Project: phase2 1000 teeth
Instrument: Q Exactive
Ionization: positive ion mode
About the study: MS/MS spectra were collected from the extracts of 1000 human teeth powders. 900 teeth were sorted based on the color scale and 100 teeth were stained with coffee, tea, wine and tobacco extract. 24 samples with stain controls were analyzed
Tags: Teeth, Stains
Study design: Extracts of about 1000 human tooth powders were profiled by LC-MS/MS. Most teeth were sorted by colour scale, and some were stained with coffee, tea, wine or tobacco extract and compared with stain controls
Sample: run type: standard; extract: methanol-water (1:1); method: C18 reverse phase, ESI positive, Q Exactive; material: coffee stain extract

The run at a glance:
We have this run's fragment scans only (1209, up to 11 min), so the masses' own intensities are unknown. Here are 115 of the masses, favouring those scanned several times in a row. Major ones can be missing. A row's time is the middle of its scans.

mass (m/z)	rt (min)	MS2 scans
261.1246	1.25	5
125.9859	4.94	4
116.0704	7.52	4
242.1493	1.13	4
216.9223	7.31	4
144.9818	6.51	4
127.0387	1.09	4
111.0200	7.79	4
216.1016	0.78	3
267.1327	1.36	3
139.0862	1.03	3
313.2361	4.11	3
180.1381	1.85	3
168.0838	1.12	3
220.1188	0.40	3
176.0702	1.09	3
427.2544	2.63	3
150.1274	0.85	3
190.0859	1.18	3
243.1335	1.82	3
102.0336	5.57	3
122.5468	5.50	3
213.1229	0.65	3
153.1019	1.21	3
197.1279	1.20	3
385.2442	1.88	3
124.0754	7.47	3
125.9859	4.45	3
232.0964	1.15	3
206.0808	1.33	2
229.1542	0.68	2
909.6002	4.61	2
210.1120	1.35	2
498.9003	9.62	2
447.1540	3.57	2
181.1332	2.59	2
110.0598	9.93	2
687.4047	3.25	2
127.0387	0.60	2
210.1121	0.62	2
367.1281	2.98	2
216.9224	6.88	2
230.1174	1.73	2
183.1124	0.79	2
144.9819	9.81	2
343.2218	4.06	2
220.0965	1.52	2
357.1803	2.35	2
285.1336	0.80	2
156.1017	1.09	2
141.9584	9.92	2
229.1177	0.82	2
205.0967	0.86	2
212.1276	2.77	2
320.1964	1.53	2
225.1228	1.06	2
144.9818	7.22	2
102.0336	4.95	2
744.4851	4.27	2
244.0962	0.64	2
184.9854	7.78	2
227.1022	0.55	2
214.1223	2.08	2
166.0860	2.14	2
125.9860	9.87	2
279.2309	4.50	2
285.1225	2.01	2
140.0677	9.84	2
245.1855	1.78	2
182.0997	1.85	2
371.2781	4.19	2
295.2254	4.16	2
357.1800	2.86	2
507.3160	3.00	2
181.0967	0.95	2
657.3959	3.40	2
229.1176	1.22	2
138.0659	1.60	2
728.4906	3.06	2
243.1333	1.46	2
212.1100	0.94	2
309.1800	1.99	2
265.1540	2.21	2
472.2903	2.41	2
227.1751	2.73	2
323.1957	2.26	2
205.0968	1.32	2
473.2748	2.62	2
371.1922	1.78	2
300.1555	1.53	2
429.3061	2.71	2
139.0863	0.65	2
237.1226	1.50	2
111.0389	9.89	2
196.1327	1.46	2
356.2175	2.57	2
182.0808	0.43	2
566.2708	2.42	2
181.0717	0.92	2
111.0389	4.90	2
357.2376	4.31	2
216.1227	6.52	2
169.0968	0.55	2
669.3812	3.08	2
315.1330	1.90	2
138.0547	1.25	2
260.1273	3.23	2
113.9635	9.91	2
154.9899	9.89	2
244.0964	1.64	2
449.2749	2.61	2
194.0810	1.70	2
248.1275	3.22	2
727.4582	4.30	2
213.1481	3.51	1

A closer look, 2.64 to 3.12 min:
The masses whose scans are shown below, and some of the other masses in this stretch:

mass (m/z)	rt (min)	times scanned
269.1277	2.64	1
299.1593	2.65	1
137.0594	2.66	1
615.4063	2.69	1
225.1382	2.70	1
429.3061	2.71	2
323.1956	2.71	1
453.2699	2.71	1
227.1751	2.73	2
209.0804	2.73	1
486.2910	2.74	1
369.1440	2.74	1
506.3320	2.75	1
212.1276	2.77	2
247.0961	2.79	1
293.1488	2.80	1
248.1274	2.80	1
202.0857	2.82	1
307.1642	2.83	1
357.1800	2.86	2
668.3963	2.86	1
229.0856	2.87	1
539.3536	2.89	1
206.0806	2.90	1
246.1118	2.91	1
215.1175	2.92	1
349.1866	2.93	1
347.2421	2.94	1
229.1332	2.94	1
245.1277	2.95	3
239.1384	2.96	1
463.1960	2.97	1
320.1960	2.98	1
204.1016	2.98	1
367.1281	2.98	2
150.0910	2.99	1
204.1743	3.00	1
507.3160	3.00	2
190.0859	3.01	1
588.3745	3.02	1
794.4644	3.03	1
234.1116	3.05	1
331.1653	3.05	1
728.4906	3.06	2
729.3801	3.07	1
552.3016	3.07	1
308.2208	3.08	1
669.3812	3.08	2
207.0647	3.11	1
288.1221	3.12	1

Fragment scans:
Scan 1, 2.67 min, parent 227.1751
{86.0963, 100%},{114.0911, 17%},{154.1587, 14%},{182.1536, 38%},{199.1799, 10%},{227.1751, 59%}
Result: [M+H]+ of C12H22N2O2; a weak lead is Cyclo(L-leucyl-leucyl), CC(C)CC1NC(=O)C(CC(C)C)NC1=O or something close to it. Class: Carboxylic acids and derivatives.
Peak formulas, by exact mass:
  86.0963 C5H12N+
  114.0911 C6H12NO+
  154.1587 C10H20N+
  182.1536 C11H20NO+
  199.1799 C11H23N2O+
  227.1751 C12H23N2O2+ precursor

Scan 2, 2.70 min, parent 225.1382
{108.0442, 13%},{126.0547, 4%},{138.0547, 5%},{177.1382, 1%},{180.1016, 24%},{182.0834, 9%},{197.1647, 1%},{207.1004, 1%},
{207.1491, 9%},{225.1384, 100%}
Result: Composition C15H17N2+; not identified further. A better scan would help confirm this.

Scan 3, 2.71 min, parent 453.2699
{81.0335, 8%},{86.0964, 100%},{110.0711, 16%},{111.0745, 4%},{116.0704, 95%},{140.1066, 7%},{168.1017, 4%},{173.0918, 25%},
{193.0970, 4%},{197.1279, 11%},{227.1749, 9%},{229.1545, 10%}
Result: C22H37N4O6+; most likely C22H36N4O6 as [M+H]+. No structure assigned.
Peak formulas, by exact mass:
  81.0335 C5H5O+
  86.0964 C5H12N+
  110.0711 C5H8N3+
  116.0704 C5H10NO2+
  140.1066 C8H14NO+
  168.1017 C9H14NO2+
  173.0918 C7H13N2O3+
  193.0970 C10H13N2O2+
  197.1279 C10H17N2O2+
  227.1749 C12H23N2O2+
  229.1545 C11H21N2O3+

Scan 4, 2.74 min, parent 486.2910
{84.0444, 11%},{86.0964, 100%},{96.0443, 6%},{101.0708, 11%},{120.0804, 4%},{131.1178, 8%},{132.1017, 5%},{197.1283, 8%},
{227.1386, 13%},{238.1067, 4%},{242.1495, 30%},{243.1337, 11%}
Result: Tentative composition C22H40N5O7+.
Peak formulas, by exact mass:
  84.0444 C4H6NO+
  86.0964 C5H12N+
  96.0443 C5H6NO+
  101.0708 C4H9N2O+
  120.0804 C8H10N+
  131.1178 C6H15N2O+
  132.1017 C6H14NO2+
  197.1283 C10H17N2O2+
  227.1386 C11H19N2O3+
  238.1067 C12H16NO4+
  242.1495 C11H20N3O3+
  243.1337 C11H19N2O4+

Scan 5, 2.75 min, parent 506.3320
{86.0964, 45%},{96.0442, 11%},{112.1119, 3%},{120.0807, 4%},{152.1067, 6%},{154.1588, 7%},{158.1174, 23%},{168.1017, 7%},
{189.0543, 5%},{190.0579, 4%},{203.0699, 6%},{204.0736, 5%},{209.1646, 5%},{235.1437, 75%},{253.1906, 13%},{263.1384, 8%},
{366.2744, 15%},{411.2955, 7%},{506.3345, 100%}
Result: Tentative composition C26H44N5O5+.
Peak formulas, by exact mass:
  86.0964 C5H12N+
  96.0442 C5H6NO+
  112.1119 C7H14N+
  120.0807 C8H10N+
  152.1067 C9H14NO+
  154.1588 C10H20N+
  158.1174 C8H16NO2+
  168.1017 C9H14NO2+
  189.0543 C11H9O3+
  203.0699 C12H11O3+
  209.1646 C12H21N2O+
  235.1437 C13H19N2O2+
  253.1906 C14H25N2O2+
  263.1384 C14H19N2O3+
  366.2744 C20H36N3O3+
  411.2955 C21H39N4O4+
  506.3345 C26H44N5O5+ precursor

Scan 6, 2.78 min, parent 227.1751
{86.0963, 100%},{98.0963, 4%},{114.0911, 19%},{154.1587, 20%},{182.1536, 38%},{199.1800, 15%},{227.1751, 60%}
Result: [M+H]+ of C12H22N2O2; a weak lead is Cyclo(L-leucyl-leucyl), CC(C)CC1NC(=O)C(CC(C)C)NC1=O or something close to it.
Peak formulas, by exact mass:
  86.0963 C5H12N+
  98.0963 C6H12N+
  114.0911 C6H12NO+
  154.1587 C10H20N+
  182.1536 C11H20NO+
  199.1800 C11H23N2O+
  227.1751 C12H23N2O2+ precursor

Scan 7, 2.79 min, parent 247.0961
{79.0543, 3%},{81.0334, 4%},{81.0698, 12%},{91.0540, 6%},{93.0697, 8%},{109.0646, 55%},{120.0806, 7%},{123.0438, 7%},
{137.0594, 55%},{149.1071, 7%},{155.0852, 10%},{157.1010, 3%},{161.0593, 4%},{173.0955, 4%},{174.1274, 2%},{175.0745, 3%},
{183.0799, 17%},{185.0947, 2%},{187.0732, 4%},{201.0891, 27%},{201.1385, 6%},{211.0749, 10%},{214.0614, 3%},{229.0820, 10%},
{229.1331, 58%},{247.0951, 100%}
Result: Losses from the precursor: 2 H2O to 211.0749, CH2O2 + H2O to 183.0799. Fragments with one fitting formula: 157.1010 C12H13+, 155.0852 C12H11+, 123.0438 C7H7O2+, 109.0646 C7H9O+, 93.0697 C7H9+, 91.0540 C7H7+, 81.0698 C6H9+, 81.0334 C5H5O+.

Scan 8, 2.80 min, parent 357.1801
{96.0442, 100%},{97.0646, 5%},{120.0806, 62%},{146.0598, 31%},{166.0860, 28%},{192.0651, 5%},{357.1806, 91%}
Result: C20H25N2O4+; most likely C20H24N2O4 as [M+H]+. No structure assigned.
Peak formulas, by exact mass:
  96.0442 C5H6NO+
  97.0646 C6H9O+
  120.0806 C8H10N+
  146.0598 C9H8NO+
  166.0860 C9H12NO2+
  192.0651 C10H10NO3+
  357.1806 C20H25N2O4+ precursor

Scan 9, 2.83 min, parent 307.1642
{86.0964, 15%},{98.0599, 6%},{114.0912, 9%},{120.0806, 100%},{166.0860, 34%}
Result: C16H23N2O4+; most likely C16H22N2O4 as [M+H]+. No structure assigned.
Peak formulas, by exact mass:
  86.0964 C5H12N+
  98.0599 C5H8NO+
  114.0912 C6H12NO+
  120.0806 C8H10N+
  166.0860 C9H12NO2+

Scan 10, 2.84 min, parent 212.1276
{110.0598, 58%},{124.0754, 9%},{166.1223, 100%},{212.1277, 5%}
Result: C11H18NO3+; most likely C11H17NO3 as [M+H]+. No structure assigned. Class: Carboxylic acids and derivatives.
Chance of each structure for C11H17NO3 [M+H]+:
  4-methyl-2-(pent-4-ynoylamino)pentanoic acid, C#CCCC(=O)NC(CC(C)C)C(=O)O, p=0.41
  none of these, p=0.59
Peak formulas, by exact mass:
  110.0598 C6H8NO+
  124.0754 C7H10NO+
  166.1223 C10H16NO+
  212.1277 C11H18NO3+ precursor

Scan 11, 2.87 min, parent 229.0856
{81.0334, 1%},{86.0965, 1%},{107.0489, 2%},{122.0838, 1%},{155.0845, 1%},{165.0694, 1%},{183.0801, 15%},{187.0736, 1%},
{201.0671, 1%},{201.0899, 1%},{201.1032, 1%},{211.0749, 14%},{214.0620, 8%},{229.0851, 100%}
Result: C14H13O3+; most likely C14H12O3 as [M+H]+. No structure assigned.
Peak formulas, by exact mass:
  81.0334 C5H5O+
  107.0489 C7H7O+
  155.0845 C12H11+
  165.0694 C13H9+
  183.0801 C13H11O+
  201.0899 C13H13O2+
  211.0749 C14H11O2+
  214.0620 C13H10O3+•
  229.0851 C14H13O3+ precursor

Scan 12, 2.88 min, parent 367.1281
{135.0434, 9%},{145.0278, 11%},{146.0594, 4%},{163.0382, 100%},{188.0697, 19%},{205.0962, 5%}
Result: C20H18N2O5, seen as [M+H]+. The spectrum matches N-Caffeoyltryptophan, O=C(C=Cc1ccc(O)c(O)c1)NC(Cc1c[nH]c2ccccc12)C(=O)O (MSI level 2).
Peak formulas, by exact mass:
  135.0434 C8H7O2+ (piece *C=Cc1ccc(O)c(O)c1)
  145.0278 C9H5O2+
  146.0594 C9H8NO+
  163.0382 C9H7O3+ caffeoyl acylium
  188.0697 C11H10NO2+ (piece *C(Cc1c[nH]c2ccccc12)C(=O)O)
  205.0962 C11H13N2O2+ (piece *NC(Cc1c[nH]c2ccccc12)C(=O)O)

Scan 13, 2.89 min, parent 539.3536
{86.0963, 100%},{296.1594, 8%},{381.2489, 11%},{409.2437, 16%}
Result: Fragments with one fitting formula: 86.0963 C5H12N+. Possible markers: 86.0963 (leucine or isoleucine immonium).

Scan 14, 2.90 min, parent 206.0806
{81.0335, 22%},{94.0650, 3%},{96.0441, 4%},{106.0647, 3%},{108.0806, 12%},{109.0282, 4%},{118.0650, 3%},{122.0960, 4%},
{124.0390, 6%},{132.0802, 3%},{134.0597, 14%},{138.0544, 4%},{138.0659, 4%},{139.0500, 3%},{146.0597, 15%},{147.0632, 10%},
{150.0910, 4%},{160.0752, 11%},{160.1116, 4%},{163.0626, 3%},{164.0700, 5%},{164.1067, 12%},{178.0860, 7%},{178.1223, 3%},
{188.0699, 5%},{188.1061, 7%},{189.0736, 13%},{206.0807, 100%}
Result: C11H12NO3+; most likely C11H11NO3 as [M+H]+. No structure assigned.
Peak formulas, by exact mass:
  81.0335 C5H5O+
  94.0650 C6H8N+
  96.0441 C5H6NO+
  106.0647 C7H8N+
  108.0806 C7H10N+
  109.0282 C6H5O2+
  118.0650 C8H8N+
  122.0960 C8H12N+
  124.0390 C6H6NO2+
  132.0802 C9H10N+
  134.0597 C8H8NO+
  138.0544 C7H8NO2+
  146.0597 C9H8NO+
  150.0910 C9H12NO+
  160.0752 C10H10NO+
  163.0626 C9H9NO2+•
  164.0700 C9H10NO2+
  178.0860 C10H12NO2+
  188.0699 C11H10NO2+
  206.0807 C11H12NO3+ precursor

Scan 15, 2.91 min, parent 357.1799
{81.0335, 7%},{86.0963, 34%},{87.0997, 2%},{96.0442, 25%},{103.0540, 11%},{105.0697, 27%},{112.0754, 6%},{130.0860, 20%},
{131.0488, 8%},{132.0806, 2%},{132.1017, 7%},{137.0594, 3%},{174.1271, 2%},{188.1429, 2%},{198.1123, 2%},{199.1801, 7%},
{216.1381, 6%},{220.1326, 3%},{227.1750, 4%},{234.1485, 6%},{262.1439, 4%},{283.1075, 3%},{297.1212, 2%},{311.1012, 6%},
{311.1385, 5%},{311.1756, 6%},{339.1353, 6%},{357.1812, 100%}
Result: Tentative composition C20H25N2O4+. A better scan would help confirm this.
Peak formulas, by exact mass:
  81.0335 C5H5O+
  86.0963 C5H12N+
  96.0442 C5H6NO+
  103.0540 C8H7+
  105.0697 C8H9+
  112.0754 C6H10NO+
  130.0860 C6H12NO2+
  131.0488 C9H7O+
  132.0806 C9H10N+
  132.1017 C6H14NO2+
  137.0594 C8H9O2+
  174.1271 C12H16N+
  188.1429 C13H18N+
  198.1123 C10H16NO3+
  216.1381 C14H18NO+
  220.1326 C13H18NO2+
  234.1485 C14H20NO2+
  262.1439 C15H20NO3+
  283.1075 C16H15N2O3+
  311.1385 C18H19N2O3+
  311.1756 C19H23N2O2+
  357.1812 C20H25N2O4+ precursor

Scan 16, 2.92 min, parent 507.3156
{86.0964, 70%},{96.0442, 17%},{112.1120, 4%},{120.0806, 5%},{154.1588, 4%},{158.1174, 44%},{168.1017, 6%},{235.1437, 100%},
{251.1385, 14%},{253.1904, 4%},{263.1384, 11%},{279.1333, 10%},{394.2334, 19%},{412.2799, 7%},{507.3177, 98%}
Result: Tentative composition C26H43N4O6+.
Peak formulas, by exact mass:
  86.0964 C5H12N+
  96.0442 C5H6NO+
  112.1120 C7H14N+
  120.0806 C8H10N+
  154.1588 C10H20N+
  158.1174 C8H16NO2+
  168.1017 C9H14NO2+
  235.1437 C13H19N2O2+
  251.1385 C13H19N2O3+
  253.1904 C14H25N2O2+
  263.1384 C14H19N2O3+
  279.1333 C14H19N2O4+
  394.2334 C20H32N3O5+
  412.2799 C21H38N3O5+
  507.3177 C26H43N4O6+ precursor

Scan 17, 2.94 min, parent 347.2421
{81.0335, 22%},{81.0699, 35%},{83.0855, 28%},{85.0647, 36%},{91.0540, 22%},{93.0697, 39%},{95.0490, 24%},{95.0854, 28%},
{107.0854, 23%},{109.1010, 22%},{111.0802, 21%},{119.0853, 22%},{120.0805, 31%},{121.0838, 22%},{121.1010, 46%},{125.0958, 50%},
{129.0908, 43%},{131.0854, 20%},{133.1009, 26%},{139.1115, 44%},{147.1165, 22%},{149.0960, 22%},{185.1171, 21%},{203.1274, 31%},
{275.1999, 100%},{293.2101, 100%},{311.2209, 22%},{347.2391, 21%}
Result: Losses from the precursor: 2 H2O to 311.2209, 3 H2O to 293.2101. Fragments with one fitting formula: 149.0960 C10H13O+, 147.1165 C11H15+, 139.1115 C9H15O+, 133.1009 C10H13+, 131.0854 C10H11+, 129.0908 C7H13O2+, 125.0958 C8H13O+, 121.1010 C9H13+, 120.0805 C8H10N+, 119.0853 C9H11+, 111.0802 C7H11O+, 109.1010 C8H13+, 107.0854 C8H11+, 95.0854 C7H11+, 95.0490 C6H7O+, 93.0697 C7H9+, 91.0540 C7H7+, 85.0647 C5H9O+, 83.0855 C6H11+, 81.0699 C6H9+, 81.0335 C5H5O+. Possible markers: 120.0805 (phenylalanine immonium), 91.0540 (benzyl or tropylium).

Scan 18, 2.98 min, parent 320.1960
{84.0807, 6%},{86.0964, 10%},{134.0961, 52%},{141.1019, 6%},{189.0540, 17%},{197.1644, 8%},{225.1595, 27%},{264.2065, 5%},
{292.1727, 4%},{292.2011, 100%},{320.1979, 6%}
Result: Tentative composition C17H26N3O3+.
Peak formulas, by exact mass:
  84.0807 C5H10N+
  86.0964 C5H12N+
  134.0961 C9H12N+
  141.1019 C7H13N2O+
  189.0540 C11H9O3+
  197.1644 C11H21N2O+
  225.1595 C12H21N2O2+
  264.2065 C15H26N3O+
  292.2011 C16H26N3O2+
  320.1979 C17H26N3O3+ precursor

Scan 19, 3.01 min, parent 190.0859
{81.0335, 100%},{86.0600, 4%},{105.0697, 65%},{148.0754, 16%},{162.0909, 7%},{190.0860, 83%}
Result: Composition C11H12NO2+; not identified further.
Peak formulas, by exact mass:
  81.0335 C5H5O+
  86.0600 C4H8NO+
  105.0697 C8H9+
  148.0754 C9H10NO+
  162.0909 C10H12NO+
  190.0860 C11H12NO2+ precursor

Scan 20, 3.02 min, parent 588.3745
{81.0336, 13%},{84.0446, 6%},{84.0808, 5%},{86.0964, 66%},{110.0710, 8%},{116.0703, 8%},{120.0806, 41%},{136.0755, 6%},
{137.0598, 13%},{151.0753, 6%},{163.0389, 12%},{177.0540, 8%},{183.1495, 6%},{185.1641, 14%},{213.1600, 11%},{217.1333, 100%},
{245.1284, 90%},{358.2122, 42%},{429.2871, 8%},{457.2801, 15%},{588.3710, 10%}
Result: [M+H]+ of C31H49N5O6; a weak lead is CCC(C)C(NC(=O)C1CCCN1C(=O)C(N)Cc1ccccc1)C(=O)NC(CC(C)C)C(=O)NC(C(=O)O)C(C)C or something close to it. Class: Polypeptides.
Peak formulas, by exact mass:
  81.0336 C5H5O+
  84.0446 C4H6NO+
  84.0808 C5H10N+
  86.0964 C5H12N+
  110.0710 C5H8N3+
  116.0703 C5H10NO2+
  120.0806 C8H10N+
  136.0755 C8H10NO+
  137.0598 C8H9O2+
  151.0753 C9H11O2+
  163.0389 C9H7O3+
  177.0540 C10H9O3+
  183.1495 C10H19N2O+
  185.1641 C10H21N2O+
  213.1600 C11H21N2O2+
  217.1333 C13H17N2O+
  245.1284 C14H17N2O2+
  358.2122 C20H28N3O3+
  457.2801 C25H37N4O4+
  588.3710 C31H50N5O6+ precursor

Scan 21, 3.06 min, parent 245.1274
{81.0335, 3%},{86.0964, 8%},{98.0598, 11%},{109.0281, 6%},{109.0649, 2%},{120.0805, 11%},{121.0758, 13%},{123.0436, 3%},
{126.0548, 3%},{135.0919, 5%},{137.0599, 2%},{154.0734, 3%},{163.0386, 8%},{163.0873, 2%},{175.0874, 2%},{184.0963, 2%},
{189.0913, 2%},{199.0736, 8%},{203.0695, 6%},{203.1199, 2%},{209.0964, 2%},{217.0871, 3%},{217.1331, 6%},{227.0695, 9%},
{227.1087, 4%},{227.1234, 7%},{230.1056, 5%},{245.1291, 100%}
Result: C14H17N2O2+; most likely C14H16N2O2 as [M+H]+. No structure assigned.
Chance of each structure for C14H16N2O2 [M+H]+:
  cyclo(L-Phe-D-Pro), O=C1NC(Cc2ccccc2)C(=O)N2CCCC12, p=0.23
  none of these, p=0.77
Peak formulas, by exact mass:
  81.0335 C5H5O+
  86.0964 C5H12N+
  98.0598 C5H8NO+
  109.0281 C6H5O2+
  109.0649 C7H9O+
  120.0805 C8H10N+
  121.0758 C7H9N2+
  123.0436 C7H7O2+
  126.0548 C6H8NO2+
  135.0919 C8H11N2+
  137.0599 C8H9O2+
  154.0734 C7H10N2O2+•
  163.0873 C9H11N2O+
  189.0913 C12H13O2+
  217.1331 C13H17N2O+
  245.1291 C14H17N2O2+ precursor

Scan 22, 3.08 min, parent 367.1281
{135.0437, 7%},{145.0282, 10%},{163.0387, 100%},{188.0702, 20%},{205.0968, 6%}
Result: C20H18N2O5, seen as [M+H]+. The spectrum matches N-Caffeoyltryptophan, O=C(C=Cc1ccc(O)c(O)c1)NC(Cc1c[nH]c2ccccc12)C(=O)O (MSI level 2).
Peak formulas, by exact mass:
  135.0437 C8H7O2+ (piece *C=Cc1ccc(O)c(O)c1)
  145.0282 C9H5O2+
  163.0387 C9H7O3+ caffeoyl acylium
  188.0702 C11H10NO2+ (piece *C(Cc1c[nH]c2ccccc12)C(=O)O)
  205.0968 C11H13N2O2+ (piece *NC(Cc1c[nH]c2ccccc12)C(=O)O)

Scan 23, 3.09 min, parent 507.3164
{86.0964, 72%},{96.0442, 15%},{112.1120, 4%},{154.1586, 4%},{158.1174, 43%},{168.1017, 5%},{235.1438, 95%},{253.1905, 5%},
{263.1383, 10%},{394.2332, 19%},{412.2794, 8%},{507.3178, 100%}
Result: Tentative composition C26H43N4O6+.
Peak formulas, by exact mass:
  86.0964 C5H12N+
  96.0442 C5H6NO+
  112.1120 C7H14N+
  154.1586 C10H20N+
  158.1174 C8H16NO2+
  168.1017 C9H14NO2+
  235.1438 C13H19N2O2+
  253.1905 C14H25N2O2+
  263.1383 C14H19N2O3+
  394.2332 C20H32N3O5+
  412.2794 C21H38N3O5+
  507.3178 C26H43N4O6+ precursor

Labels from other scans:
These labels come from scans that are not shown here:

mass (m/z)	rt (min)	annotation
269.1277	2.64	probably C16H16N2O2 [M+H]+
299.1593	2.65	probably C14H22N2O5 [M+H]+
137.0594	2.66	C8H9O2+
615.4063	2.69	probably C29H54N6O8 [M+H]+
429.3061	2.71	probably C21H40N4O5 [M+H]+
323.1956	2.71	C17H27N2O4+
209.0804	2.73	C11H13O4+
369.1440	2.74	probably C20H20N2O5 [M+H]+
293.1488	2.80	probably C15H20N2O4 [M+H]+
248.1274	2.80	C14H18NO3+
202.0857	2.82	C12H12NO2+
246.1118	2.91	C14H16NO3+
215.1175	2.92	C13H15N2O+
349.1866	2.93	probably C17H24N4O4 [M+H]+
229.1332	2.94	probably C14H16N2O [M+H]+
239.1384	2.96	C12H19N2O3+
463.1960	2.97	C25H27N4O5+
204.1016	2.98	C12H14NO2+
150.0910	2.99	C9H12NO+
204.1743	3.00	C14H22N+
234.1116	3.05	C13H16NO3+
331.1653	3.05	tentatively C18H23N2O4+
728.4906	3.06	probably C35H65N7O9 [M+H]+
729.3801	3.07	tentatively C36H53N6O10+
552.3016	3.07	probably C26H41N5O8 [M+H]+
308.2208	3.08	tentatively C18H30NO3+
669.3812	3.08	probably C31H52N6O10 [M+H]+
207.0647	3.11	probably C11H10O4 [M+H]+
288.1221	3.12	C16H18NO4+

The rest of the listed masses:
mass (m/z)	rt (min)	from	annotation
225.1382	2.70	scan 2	probably C15H17N2+
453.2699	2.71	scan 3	probably C22H36N4O6 [M+H]+
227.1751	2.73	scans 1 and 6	tentatively Cyclo(L-leucyl-leucyl) or an isomer, C12H22N2O2 [M+H]+
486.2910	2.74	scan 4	tentatively C22H40N5O7+
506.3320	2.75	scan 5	tentatively C26H44N5O5+
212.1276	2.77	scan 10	probably C11H17NO3 [M+H]+
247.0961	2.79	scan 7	no label
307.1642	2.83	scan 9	probably C16H22N2O4 [M+H]+
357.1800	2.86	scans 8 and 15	probably C20H24N2O4 [M+H]+
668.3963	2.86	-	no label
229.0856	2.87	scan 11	probably C14H12O3 [M+H]+
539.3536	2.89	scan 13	no label
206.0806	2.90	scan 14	probably C11H11NO3 [M+H]+
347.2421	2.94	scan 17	no label
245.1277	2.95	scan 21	probably C14H16N2O2 [M+H]+
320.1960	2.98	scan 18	tentatively C17H26N3O3+
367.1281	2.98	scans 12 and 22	putatively N-Caffeoyltryptophan, C20H18N2O5 [M+H]+
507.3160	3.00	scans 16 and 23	tentatively C26H43N4O6+
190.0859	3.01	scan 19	C11H12NO2+
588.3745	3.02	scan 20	tentatively CCC(C)C(NC(=O)C1CCCN1C(=O)C(N)Cc1ccccc1)C(=O)NC(CC(C)C)C(=O)NC(C(=O)O)C(C)C or an isomer, C31H49N5O6 [M+H]+
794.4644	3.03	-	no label